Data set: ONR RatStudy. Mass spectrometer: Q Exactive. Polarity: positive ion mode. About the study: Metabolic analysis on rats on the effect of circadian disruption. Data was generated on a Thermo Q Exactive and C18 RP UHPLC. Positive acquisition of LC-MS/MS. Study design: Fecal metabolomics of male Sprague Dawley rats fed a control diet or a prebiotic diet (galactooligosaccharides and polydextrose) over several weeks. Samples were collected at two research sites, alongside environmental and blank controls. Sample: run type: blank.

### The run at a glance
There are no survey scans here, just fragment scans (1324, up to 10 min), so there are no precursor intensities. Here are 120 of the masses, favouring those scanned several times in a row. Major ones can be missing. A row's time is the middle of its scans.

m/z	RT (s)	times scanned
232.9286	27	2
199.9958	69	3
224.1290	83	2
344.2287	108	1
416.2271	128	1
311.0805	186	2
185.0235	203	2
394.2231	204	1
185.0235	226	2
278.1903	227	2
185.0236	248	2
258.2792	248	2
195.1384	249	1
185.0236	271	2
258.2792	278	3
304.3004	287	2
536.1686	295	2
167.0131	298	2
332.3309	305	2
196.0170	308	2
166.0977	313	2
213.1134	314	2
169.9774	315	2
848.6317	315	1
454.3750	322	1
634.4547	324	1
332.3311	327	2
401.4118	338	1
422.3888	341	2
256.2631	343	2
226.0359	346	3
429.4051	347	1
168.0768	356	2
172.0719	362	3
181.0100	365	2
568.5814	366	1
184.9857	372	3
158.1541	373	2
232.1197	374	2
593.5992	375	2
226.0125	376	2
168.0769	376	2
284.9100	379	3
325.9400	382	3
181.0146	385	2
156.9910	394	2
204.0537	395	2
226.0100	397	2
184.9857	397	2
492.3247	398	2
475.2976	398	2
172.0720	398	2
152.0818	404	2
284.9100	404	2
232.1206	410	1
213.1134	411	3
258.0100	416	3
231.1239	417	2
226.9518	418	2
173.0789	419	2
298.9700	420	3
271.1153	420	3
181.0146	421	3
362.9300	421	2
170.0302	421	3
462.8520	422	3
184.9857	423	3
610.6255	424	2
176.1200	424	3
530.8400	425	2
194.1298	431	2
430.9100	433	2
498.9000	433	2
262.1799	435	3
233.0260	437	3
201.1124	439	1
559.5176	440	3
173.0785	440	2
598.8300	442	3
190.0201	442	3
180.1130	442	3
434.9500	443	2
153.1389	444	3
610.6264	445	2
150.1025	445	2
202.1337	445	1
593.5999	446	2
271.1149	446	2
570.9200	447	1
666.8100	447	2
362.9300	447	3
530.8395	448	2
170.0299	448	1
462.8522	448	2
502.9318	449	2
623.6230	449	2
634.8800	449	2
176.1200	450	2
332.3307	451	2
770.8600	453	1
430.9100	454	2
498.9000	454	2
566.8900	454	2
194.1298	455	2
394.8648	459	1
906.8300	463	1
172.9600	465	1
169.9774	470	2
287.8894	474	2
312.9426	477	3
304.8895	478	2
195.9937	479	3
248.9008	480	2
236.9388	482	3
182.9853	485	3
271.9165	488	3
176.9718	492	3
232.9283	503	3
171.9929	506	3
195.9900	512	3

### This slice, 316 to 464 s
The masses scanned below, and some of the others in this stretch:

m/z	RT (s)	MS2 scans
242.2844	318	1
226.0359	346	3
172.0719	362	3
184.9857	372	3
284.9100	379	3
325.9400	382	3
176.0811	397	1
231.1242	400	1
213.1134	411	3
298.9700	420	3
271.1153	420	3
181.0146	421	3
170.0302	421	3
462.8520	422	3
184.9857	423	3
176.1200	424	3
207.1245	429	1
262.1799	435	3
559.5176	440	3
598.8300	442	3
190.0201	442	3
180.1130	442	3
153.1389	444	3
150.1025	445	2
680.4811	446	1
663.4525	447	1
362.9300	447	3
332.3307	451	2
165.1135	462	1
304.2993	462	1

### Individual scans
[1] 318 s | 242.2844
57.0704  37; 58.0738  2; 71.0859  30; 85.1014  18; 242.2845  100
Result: The ion is C16H36N+. Class: Organonitrogen compounds.
Peaks:
m/z 57.0704 C4H9+
m/z 71.0859 C5H11+
m/z 85.1014 C6H13+
m/z 242.2845 precursor

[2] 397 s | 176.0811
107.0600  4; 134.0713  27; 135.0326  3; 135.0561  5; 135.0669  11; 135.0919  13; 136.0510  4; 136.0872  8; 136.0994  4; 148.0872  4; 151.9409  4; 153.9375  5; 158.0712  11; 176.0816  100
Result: The ion is C9H10N3O+.
Peaks:
m/z 107.0600 C6H7N2+
m/z 134.0713 C7H8N3+
m/z 135.0561 C7H7N2O+
m/z 136.0510 C6H6N3O+
m/z 148.0872 C8H10N3+
m/z 158.0712 C9H8N3+
m/z 176.0816 precursor

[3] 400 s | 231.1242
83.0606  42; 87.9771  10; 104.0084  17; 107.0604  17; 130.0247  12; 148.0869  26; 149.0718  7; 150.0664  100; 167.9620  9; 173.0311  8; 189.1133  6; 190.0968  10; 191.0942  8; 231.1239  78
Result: The ion is C12H15N4O+. Another ion of the same compound would help confirm this.
Peaks:
m/z 83.0606 C4H7N2+
m/z 107.0604 C6H7N2+
m/z 148.0869 C8H10N3+
m/z 149.0718 C8H9N2O+
m/z 150.0664 C7H8N3O+
m/z 189.1133 C10H13N4+
m/z 190.0968 C10H12N3O+
m/z 231.1239 precursor

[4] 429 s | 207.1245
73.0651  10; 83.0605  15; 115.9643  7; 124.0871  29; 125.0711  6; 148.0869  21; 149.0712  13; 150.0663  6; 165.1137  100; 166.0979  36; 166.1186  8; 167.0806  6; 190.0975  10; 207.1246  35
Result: The ion is C10H15N4O+.
Peaks:
m/z 73.0651 C4H9O+
m/z 83.0605 C4H7N2+
m/z 124.0871 C6H10N3+
m/z 125.0711 C6H9N2O+
m/z 148.0869 C8H10N3+
m/z 149.0712 C8H9N2O+
m/z 150.0663 C7H8N3O+
m/z 165.1137 C8H13N4+
m/z 166.0979 C8H12N3O+
m/z 190.0975 C10H12N3O+
m/z 207.1246 precursor

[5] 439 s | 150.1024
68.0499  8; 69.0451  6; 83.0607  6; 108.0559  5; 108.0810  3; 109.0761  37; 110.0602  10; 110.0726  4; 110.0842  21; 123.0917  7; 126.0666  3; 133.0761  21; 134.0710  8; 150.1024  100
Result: The ion is C8H12N3+.
Peaks:
m/z 68.0499 C4H6N+
m/z 69.0451 C3H5N2+
m/z 83.0607 C4H7N2+
m/z 108.0559 C5H6N3+
m/z 108.0810 C7H10N+
m/z 109.0761 C6H9N2+
m/z 123.0917 C7H11N2+
m/z 133.0761 C8H9N2+
m/z 134.0710 C7H8N3+
m/z 150.1024 precursor

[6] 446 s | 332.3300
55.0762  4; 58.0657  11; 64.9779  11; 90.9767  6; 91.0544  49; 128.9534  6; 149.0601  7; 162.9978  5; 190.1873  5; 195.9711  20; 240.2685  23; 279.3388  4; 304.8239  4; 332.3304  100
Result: Benzyl-dimethyl-tetradecylammonium, CCCCCCCCCCCCCC[N+](C)(C)Cc1ccccc1 or a close isomer (C23H42N, [M]+).
Peaks:
m/z 58.0657 C3H8N+
m/z 91.0544 C7H7+
m/z 240.2685 C16H34N+
m/z 332.3304 precursor

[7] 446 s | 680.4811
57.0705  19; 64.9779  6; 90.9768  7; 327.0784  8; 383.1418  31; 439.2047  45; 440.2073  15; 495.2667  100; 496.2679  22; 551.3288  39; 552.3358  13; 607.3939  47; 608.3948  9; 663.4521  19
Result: [M+NH4]+ of C42H63O4P, probably Tris(2,4-di-tert-butylphenyl)phosphate, CC(C)(C)c1ccc(OP(=O)(Oc2ccc(C(C)(C)C)cc2C(C)(C)C)Oc2ccc(C(C)(C)C)cc2C(C)(C)C)c(C(C)(C)C)c1. Class: Organic phosphoric acids and derivatives.
Candidates for C42H63O4P [M+NH4]+, with the chance of each:
Tris(2,4-di-tert-butylphenyl)phosphate, CC(C)(C)c1ccc(OP(=O)(Oc2ccc(C(C)(C)C)cc2C(C)(C)C)Oc2ccc(C(C)(C)C)cc2C(C)(C)C)c(C(C)(C)C)c1, p=85%
other, p=15%
Peaks:
m/z 57.0705 C4H9+
m/z 327.0784 C18H16O4P+
m/z 383.1418 C22H24O4P+
m/z 439.2047 C26H32O4P+
m/z 495.2667 C30H40O4P+
m/z 551.3288 C34H48O4P+
m/z 552.3358 C34H49O4P+•
m/z 607.3939 C38H56O4P+
m/z 663.4521 C42H64O4P+

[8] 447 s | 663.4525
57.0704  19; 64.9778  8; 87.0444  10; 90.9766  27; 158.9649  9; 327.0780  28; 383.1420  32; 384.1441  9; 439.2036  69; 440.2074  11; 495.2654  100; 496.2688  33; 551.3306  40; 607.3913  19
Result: Appears at about the same time as scan 7, and the two masses fit one molecule, C42H63O4P, as [M+NH4]+ there and [M+H]+ here. Tentative: Tris(2,4-di-tert-butylphenyl)phosphate (C42H63O4P, [M+H]+), CC(C)(C)c1ccc(OP(=O)(Oc2ccc(C(C)(C)C)cc2C(C)(C)C)Oc2ccc(C(C)(C)C)cc2C(C)(C)C)c(C(C)(C)C)c1, or a close isomer.
Peaks:
m/z 327.0780 C18H16O4P+
m/z 383.1420 C22H24O4P+
m/z 439.2036 C26H32O4P+
m/z 495.2654 C30H40O4P+
m/z 551.3306 C34H48O4P+
m/z 607.3913 C38H56O4P+

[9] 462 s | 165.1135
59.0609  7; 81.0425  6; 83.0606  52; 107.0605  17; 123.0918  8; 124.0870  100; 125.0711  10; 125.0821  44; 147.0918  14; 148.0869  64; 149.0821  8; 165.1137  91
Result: The ion is C8H13N4+.
Peaks:
m/z 59.0609 C2H7N2+
m/z 83.0606 C4H7N2+
m/z 107.0605 C6H7N2+
m/z 123.0918 C7H11N2+
m/z 124.0870 C6H10N3+
m/z 125.0821 C5H9N4+
m/z 148.0869 C8H10N3+
m/z 149.0821 C7H9N4+
m/z 165.1137 precursor

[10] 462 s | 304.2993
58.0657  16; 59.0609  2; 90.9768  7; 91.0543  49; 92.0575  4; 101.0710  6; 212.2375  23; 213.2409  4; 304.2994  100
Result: Benzododecinium, CCCCCCCCCCCC[N+](C)(C)Cc1ccccc1 or a close isomer (C21H38N, [M]+). Class: Benzene and substituted derivatives.
Candidates for C21H38N [M]+, with the chance of each:
Benzododecinium, CCCCCCCCCCCC[N+](C)(C)Cc1ccccc1, p=47%
other, p=53%
Peaks:
m/z 58.0657 C3H8N+
m/z 91.0543 C7H7+
m/z 212.2375 C14H30N+
m/z 304.2994 precursor

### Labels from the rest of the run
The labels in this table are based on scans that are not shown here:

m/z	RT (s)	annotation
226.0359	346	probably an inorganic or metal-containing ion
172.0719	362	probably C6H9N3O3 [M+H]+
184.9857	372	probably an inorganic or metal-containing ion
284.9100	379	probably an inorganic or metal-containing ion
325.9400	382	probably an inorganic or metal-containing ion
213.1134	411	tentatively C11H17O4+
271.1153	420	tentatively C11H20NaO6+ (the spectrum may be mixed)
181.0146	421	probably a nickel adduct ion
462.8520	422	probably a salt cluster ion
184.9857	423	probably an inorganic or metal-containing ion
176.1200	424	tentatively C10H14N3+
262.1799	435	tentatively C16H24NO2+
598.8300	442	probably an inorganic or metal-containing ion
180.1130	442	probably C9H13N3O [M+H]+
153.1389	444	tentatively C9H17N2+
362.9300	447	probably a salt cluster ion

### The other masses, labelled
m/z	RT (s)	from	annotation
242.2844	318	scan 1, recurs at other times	C16H36N+ (perhaps background, or a peak's tail)
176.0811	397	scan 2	C9H10N3O+
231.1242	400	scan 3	probably C12H15N4O+
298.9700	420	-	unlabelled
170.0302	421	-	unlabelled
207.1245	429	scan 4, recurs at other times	C10H15N4O+ (perhaps background, or a peak's tail)
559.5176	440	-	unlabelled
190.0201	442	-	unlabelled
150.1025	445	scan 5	C8H12N3+
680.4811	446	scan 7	likely Tris(2,4-di-tert-butylphenyl)phosphate, C42H63O4P [M+NH4]+, usually a lab contaminant
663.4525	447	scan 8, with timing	probably [M+H]+ of the molecule that gives 680.4811 (likely Tris(2,4-di-tert-butylphenyl)phosphate), usually a lab contaminant
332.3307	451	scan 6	Benzyl-dimethyl-tetradecylammonium or an isomer, C23H42N [M]+, usually a lab contaminant
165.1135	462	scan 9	C8H13N4+
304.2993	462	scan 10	Benzododecinium or an isomer, C21H38N [M]+, usually a lab contaminant

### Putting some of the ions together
- At 446 s, 2 masses probably come from one molecule, likely Tris(2,4-di-tert-butylphenyl)phosphate (C42H63O4P), usually a lab contaminant: 680.4811 [M+NH4]+ and 663.4525 [M+H]+.